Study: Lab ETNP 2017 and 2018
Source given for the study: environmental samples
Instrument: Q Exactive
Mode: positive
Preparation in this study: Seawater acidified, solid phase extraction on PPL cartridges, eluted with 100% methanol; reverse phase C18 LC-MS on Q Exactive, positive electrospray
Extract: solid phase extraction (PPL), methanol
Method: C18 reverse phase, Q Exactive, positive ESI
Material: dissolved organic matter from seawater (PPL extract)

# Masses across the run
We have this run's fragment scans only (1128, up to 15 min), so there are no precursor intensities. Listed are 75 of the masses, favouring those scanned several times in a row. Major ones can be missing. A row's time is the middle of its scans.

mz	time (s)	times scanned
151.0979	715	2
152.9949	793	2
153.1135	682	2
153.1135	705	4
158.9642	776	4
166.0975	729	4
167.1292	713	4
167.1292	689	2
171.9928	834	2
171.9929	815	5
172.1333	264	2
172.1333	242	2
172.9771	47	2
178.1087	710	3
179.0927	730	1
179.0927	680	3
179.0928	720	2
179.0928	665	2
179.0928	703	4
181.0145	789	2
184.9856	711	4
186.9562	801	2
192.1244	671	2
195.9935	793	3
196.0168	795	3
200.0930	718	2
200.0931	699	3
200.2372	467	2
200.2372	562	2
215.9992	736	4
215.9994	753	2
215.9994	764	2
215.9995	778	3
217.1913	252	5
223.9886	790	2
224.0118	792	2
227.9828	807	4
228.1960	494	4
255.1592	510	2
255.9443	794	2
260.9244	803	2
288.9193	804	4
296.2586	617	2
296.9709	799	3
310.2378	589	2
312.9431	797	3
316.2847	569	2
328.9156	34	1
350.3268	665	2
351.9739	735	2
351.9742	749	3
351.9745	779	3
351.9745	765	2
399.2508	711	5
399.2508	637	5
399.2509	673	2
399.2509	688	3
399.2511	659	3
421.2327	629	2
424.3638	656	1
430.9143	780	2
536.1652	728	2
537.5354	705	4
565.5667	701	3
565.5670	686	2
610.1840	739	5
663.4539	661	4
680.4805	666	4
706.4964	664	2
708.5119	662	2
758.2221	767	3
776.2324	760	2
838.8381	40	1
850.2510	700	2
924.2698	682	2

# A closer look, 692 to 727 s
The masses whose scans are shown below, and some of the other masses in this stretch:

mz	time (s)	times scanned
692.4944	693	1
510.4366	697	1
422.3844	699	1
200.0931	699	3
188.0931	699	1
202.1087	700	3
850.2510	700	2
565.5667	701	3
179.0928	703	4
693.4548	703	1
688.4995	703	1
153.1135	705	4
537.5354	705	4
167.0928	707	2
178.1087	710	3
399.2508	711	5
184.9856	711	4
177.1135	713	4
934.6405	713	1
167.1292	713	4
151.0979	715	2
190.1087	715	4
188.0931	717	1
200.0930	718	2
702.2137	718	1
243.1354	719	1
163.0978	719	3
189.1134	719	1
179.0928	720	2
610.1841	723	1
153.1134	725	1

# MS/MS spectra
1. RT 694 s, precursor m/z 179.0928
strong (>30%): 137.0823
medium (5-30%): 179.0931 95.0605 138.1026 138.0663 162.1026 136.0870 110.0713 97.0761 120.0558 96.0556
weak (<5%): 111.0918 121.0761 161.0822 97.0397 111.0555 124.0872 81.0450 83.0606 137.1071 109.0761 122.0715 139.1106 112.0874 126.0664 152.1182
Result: Composition C8H11N4O+; not identified further. (p = 0.96).
Assigned peaks:
95.0605 = C5H7N2+ (loss of C3H4N2O)
96.0556 = C4H6N3+ (loss of C4H5NO)
97.0761 = C5H9N2+ (loss of C3H2N2O)
110.0713 = C5H8N3+ (loss of C3H3NO)
111.0918 = C6H11N2+ (loss of C2N2O)
120.0558 = C6H6N3+ (loss of C2H5NO)
121.0761 = C7H9N2+ (loss of CH2N2O)
136.0870 = C7H10N3+ (loss of HNCO)
137.0823 = C6H9N4+ (loss of C2H2O)
138.0663 = C6H8N3O+ (loss of C2H3N)
161.0822 = C8H9N4+ (loss of H2O)
179.0931 = C8H11N4O+ (precursor)

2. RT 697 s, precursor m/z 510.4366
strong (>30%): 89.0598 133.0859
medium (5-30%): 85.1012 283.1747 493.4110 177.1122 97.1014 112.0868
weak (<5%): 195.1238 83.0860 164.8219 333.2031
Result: C27H60NO7+; most likely C27H56O7 as [M+NH4]+. No structure assigned. (p = 0.97).
Candidates for C27H56O7 [M+NH4]+, with the chance of each:
CCCCCCCCCCCCCCCOCCOCCOCCOCCOCCOCCO (0.50)
not listed (0.50)
Assigned peaks:
83.0860 = C6H11+
85.1012 = C6H13+
97.1014 = C7H13+
195.1238 = C8H19O5+
283.1747 = C12H27O7+
493.4110 = C27H57O7+ (loss of NH3)

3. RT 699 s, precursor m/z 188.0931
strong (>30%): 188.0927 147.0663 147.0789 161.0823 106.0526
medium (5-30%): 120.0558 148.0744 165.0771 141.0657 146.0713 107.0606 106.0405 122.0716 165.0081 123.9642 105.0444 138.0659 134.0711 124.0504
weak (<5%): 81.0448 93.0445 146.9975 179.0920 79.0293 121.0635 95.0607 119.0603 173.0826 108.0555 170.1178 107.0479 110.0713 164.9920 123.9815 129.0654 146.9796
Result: Composition C9H10N5+; not identified further. (p = 0.98).
Assigned peaks:
79.0293 = C4H3N2+
81.0448 = C4H5N2+
93.0445 = C5H5N2+ (loss of C4H5N3)
105.0444 = C6H5N2+ (loss of C3H5N3)
106.0405 = C5H4N3+ (loss of C4H6N2)
106.0526 = C6H6N2+•
107.0606 = C6H7N2+ (loss of C3H3N3)
120.0558 = C6H6N3+ (loss of C3H4N2)
122.0716 = C6H8N3+ (loss of C3H2N2)
134.0711 = C7H8N3+ (loss of C2H2N2)
146.0713 = C8H8N3+ (loss of CH2N2)
147.0663 = C7H7N4+ (loss of C2H3N)
147.0789 = C8H9N3+•
148.0744 = C7H8N4+•
161.0823 = C8H9N4+ (loss of HCN)
188.0927 = C9H10N5+ (precursor)

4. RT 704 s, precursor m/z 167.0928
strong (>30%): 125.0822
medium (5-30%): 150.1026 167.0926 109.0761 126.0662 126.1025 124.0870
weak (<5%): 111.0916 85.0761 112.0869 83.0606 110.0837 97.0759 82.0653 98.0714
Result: C7H11N4O+; most likely C7H10N4O as [M+H]+. No structure assigned. (p = 0.93).
Candidates for C7H10N4O [M+H]+, with the chance of each:
CC(=O)Nc1nc(C)nc(C)n1 (in silico) (0.06)
CC(=O)Nc1nnc(C)c(C)n1 (in silico) (0.05)
N-[6-(methylamino)pyrimidin-4-yl]acetamide, CNc1cc(NC(C)=O)ncn1 (0.04)
not listed (0.85)
Assigned peaks:
109.0761 = C6H9N2+ (loss of CH2N2O)
124.0870 = C6H10N3+ (loss of HNCO)
125.0822 = C5H9N4+ (loss of C2H2O)
126.0662 = C5H8N3O+ (loss of C2H3N)
167.0926 = C7H11N4O+ (precursor)

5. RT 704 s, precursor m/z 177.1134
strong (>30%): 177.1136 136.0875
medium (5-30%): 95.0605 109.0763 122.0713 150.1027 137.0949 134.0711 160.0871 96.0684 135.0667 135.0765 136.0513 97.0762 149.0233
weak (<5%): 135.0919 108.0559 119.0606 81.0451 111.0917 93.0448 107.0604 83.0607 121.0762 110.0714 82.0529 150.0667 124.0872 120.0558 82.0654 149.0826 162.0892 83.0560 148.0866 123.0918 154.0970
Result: Composition C9H13N4+; not identified further. (p = 1.00).
Assigned peaks:
81.0451 = C4H5N2+ (loss of C5H8N2)
83.0607 = C4H7N2+ (loss of C5H6N2)
93.0448 = C5H5N2+ (loss of C4H8N2)
95.0605 = C5H7N2+ (loss of C4H6N2)
97.0762 = C5H9N2+ (loss of C4H4N2)
107.0604 = C6H7N2+ (loss of C3H6N2)
108.0559 = C5H6N3+ (loss of C4H7N)
109.0763 = C6H9N2+ (loss of C3H4N2)
110.0714 = C5H8N3+ (loss of C4H5N)
111.0917 = C6H11N2+ (loss of C3H2N2)
119.0606 = C7H7N2+ (loss of C2H6N2)
121.0762 = C7H9N2+ (loss of C2H4N2)
122.0713 = C6H8N3+ (loss of C3H5N)
134.0711 = C7H8N3+ (loss of C2H5N)
135.0667 = C6H7N4+ (loss of C3H6)
135.0919 = C8H11N2+ (loss of CH2N2)
136.0875 = C7H10N3+ (loss of C2H3N)
137.0949 = C7H11N3+•
150.1027 = C8H12N3+ (loss of HCN)
160.0871 = C9H10N3+ (loss of NH3)
177.1136 = C9H13N4+ (precursor)

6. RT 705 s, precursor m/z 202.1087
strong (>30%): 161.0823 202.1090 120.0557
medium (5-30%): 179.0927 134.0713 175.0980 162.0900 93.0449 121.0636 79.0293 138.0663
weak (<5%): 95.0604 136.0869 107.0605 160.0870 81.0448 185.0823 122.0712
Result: Composition C10H12N5+; not identified further. (p = 0.99).
Assigned peaks:
79.0293 = C4H3N2+
93.0449 = C5H5N2+
120.0557 = C6H6N3+ (loss of C4H6N2)
134.0713 = C7H8N3+ (loss of C3H4N2)
161.0823 = C8H9N4+ (loss of C2H3N)
175.0980 = C9H11N4+ (loss of HCN)
202.1090 = C10H12N5+ (precursor)

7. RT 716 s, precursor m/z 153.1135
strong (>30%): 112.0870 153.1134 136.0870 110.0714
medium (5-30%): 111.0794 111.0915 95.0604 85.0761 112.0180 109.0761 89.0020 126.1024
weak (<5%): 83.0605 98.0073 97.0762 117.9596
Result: Composition C7H13N4+; not identified further. (p = 1.00).
Assigned peaks:
83.0605 = C4H7N2+ (loss of C3H6N2)
85.0761 = C4H9N2+ (loss of C3H4N2)
95.0604 = C5H7N2+ (loss of C2H6N2)
109.0761 = C6H9N2+ (loss of CH4N2)
110.0714 = C5H8N3+ (loss of C2H5N)
111.0915 = C6H11N2+ (loss of CH2N2)
112.0870 = C5H10N3+ (loss of C2H3N)
126.1024 = C6H12N3+ (loss of HCN)
136.0870 = C7H10N3+ (loss of NH3)
153.1134 = C7H13N4+ (precursor)

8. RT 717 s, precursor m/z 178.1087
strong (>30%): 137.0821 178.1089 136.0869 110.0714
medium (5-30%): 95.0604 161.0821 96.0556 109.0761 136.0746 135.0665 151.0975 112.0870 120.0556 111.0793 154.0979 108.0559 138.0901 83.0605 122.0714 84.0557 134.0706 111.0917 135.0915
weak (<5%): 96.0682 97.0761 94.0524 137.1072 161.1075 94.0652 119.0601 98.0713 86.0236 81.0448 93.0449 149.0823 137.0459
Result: Composition C8H12N5+; not identified further. (p = 1.00).
Assigned peaks:
83.0605 = C4H7N2+ (loss of C4H5N3)
84.0557 = C3H6N3+ (loss of C5H6N2)
95.0604 = C5H7N2+ (loss of C3H5N3)
96.0556 = C4H6N3+ (loss of C4H6N2)
97.0761 = C5H9N2+ (loss of C3H3N3)
108.0559 = C5H6N3+ (loss of C3H6N2)
109.0761 = C6H9N2+ (loss of C2H3N3)
110.0714 = C5H8N3+ (loss of C3H4N2)
111.0917 = C6H11N2+ (loss of C2HN3)
112.0870 = C5H10N3+ (loss of C3H2N2)
120.0556 = C6H6N3+ (loss of C2H6N2)
122.0714 = C6H8N3+ (loss of C2H4N2)
134.0706 = C7H8N3+ (loss of CH4N2)
135.0665 = C6H7N4+ (loss of C2H5N)
136.0746 = C6H8N4+•
136.0869 = C7H10N3+ (loss of CH2N2)
137.0821 = C6H9N4+ (loss of C2H3N)
151.0975 = C7H11N4+ (loss of HCN)
161.0821 = C8H9N4+ (loss of NH3)
178.1089 = C8H12N5+ (precursor)

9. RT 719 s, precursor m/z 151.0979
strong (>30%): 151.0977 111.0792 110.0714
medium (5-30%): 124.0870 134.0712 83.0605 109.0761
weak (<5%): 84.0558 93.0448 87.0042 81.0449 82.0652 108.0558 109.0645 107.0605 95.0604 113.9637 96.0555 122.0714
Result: Composition C7H11N4+; not identified further. (p = 0.99).
Assigned peaks:
81.0449 = C4H5N2+ (loss of C3H6N2)
83.0605 = C4H7N2+ (loss of C3H4N2)
84.0558 = C3H6N3+ (loss of C4H5N)
93.0448 = C5H5N2+ (loss of C2H6N2)
109.0761 = C6H9N2+ (loss of CH2N2)
110.0714 = C5H8N3+ (loss of C2H3N)
124.0870 = C6H10N3+ (loss of HCN)
134.0712 = C7H8N3+ (loss of NH3)
151.0977 = C7H11N4+ (precursor)

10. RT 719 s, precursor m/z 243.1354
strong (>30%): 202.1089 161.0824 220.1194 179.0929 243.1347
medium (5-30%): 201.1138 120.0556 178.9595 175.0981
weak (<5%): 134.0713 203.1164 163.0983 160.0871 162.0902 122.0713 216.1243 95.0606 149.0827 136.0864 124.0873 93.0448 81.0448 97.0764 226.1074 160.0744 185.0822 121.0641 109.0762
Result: Composition C12H15N6+; not identified further. Another ion of the same compound would help confirm this. (p = 0.97).
Assigned peaks:
120.0556 = C6H6N3+
134.0713 = C7H8N3+
161.0824 = C8H9N4+ (loss of C4H6N2)
175.0981 = C9H11N4+ (loss of C3H4N2)
201.1138 = C11H13N4+ (loss of CH2N2)
202.1089 = C10H12N5+ (loss of C2H3N)
243.1347 = C12H15N6+ (precursor)

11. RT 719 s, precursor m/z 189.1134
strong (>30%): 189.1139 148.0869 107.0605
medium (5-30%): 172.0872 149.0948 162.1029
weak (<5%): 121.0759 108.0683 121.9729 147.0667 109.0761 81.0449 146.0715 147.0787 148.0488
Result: Composition C10H13N4+; not identified further. (p = 0.99).
Assigned peaks:
107.0605 = C6H7N2+ (loss of C4H6N2)
121.0759 = C7H9N2+ (loss of C3H4N2)
148.0869 = C8H10N3+ (loss of C2H3N)
162.1029 = C9H12N3+ (loss of HCN)
172.0872 = C10H10N3+ (loss of NH3)
189.1139 = C10H13N4+ (precursor)

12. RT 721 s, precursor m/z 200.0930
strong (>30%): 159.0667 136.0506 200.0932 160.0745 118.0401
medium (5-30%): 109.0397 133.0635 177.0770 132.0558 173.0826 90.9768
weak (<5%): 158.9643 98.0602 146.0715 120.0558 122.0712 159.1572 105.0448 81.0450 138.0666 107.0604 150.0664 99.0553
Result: Composition C10H10N5+; not identified further. (p = 0.93).
Assigned peaks:
118.0401 = C6H4N3+ (loss of C4H6N2)
132.0558 = C7H6N3+ (loss of C3H4N2)
133.0635 = C7H7N3+•
159.0667 = C8H7N4+ (loss of C2H3N)
160.0745 = C8H8N4+•
173.0826 = C9H9N4+ (loss of HCN)
200.0932 = C10H10N5+ (precursor)

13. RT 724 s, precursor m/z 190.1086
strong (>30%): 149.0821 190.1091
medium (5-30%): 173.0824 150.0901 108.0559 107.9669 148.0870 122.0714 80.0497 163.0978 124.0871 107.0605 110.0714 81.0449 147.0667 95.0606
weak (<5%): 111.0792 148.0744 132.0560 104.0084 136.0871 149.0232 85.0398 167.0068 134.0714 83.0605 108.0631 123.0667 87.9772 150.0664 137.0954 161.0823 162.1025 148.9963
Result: Composition C9H12N5+; not identified further. (p = 0.99).
Assigned peaks:
80.0497 = C5H6N+
81.0449 = C4H5N2+
95.0606 = C5H7N2+ (loss of C4H5N3)
107.0605 = C6H7N2+ (loss of C3H5N3)
108.0559 = C5H6N3+ (loss of C4H6N2)
110.0714 = C5H8N3+ (loss of C4H4N2)
122.0714 = C6H8N3+ (loss of C3H4N2)
124.0871 = C6H10N3+ (loss of C3H2N2)
132.0560 = C7H6N3+ (loss of C2H6N2)
147.0667 = C7H7N4+ (loss of C2H5N)
148.0870 = C8H10N3+ (loss of CH2N2)
149.0821 = C7H9N4+ (loss of C2H3N)
150.0901 = C7H10N4+•
163.0978 = C8H11N4+ (loss of HCN)
173.0824 = C9H9N4+ (loss of NH3)
190.1091 = C9H12N5+ (precursor)

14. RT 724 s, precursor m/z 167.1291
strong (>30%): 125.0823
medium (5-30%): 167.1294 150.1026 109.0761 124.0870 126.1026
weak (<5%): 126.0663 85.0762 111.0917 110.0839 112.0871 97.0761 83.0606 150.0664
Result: Composition C8H15N4+; not identified further. (p = 1.00).
Assigned peaks:
109.0761 = C6H9N2+ (loss of C2H6N2)
124.0870 = C6H10N3+ (loss of C2H5N)
125.0823 = C5H9N4+ (loss of C3H6)
126.1026 = C6H12N3+ (loss of C2H3N)
150.1026 = C8H12N3+ (loss of NH3)
167.1294 = C8H15N4+ (precursor)

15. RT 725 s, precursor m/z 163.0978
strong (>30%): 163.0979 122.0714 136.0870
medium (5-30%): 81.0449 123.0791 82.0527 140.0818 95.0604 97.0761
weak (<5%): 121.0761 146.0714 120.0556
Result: Composition C8H11N4+; not identified further. (p = 1.00).
Assigned peaks:
81.0449 = C4H5N2+ (loss of C4H6N2)
95.0604 = C5H7N2+ (loss of C3H4N2)
97.0761 = C5H9N2+ (loss of C3H2N2)
121.0761 = C7H9N2+ (loss of CH2N2)
122.0714 = C6H8N3+ (loss of C2H3N)
123.0791 = C6H9N3+•
136.0870 = C7H10N3+ (loss of HCN)
163.0979 = C8H11N4+ (precursor)

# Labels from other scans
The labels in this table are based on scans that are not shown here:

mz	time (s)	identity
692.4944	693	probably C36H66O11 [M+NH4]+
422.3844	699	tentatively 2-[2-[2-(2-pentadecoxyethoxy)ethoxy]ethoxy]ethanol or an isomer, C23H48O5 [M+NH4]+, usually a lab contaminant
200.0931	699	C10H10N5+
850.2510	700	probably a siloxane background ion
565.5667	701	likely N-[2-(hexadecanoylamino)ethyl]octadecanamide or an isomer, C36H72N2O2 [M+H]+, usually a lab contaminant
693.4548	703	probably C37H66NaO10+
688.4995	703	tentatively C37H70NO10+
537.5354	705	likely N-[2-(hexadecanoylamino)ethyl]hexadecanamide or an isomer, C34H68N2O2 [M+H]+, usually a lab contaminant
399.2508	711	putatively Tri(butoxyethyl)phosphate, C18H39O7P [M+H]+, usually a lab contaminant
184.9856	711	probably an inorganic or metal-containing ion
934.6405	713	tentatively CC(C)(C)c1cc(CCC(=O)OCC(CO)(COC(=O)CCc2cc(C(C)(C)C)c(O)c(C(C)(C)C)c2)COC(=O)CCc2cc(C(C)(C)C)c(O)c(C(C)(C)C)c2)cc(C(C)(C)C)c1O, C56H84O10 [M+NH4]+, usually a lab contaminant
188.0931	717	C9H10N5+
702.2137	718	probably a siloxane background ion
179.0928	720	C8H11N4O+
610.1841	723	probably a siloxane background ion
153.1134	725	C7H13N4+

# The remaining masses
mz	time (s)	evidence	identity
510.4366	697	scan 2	probably C27H56O7 [M+NH4]+
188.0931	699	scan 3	C9H10N5+
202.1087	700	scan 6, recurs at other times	C10H12N5+ (perhaps background, or a peak's tail)
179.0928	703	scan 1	C8H11N4O+
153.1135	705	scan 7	C7H13N4+
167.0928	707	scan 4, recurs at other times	probably C7H10N4O [M+H]+ (perhaps background, or a peak's tail)
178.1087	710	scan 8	C8H12N5+
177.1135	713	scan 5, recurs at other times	C9H13N4+ (perhaps background, or a peak's tail)
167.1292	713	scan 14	C8H15N4+
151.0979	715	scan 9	C7H11N4+
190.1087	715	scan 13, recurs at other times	C9H12N5+ (perhaps background, or a peak's tail)
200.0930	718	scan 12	C10H10N5+
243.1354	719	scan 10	probably C12H15N6+
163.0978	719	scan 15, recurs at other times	C8H11N4+ (perhaps background, or a peak's tail)
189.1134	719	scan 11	C10H13N4+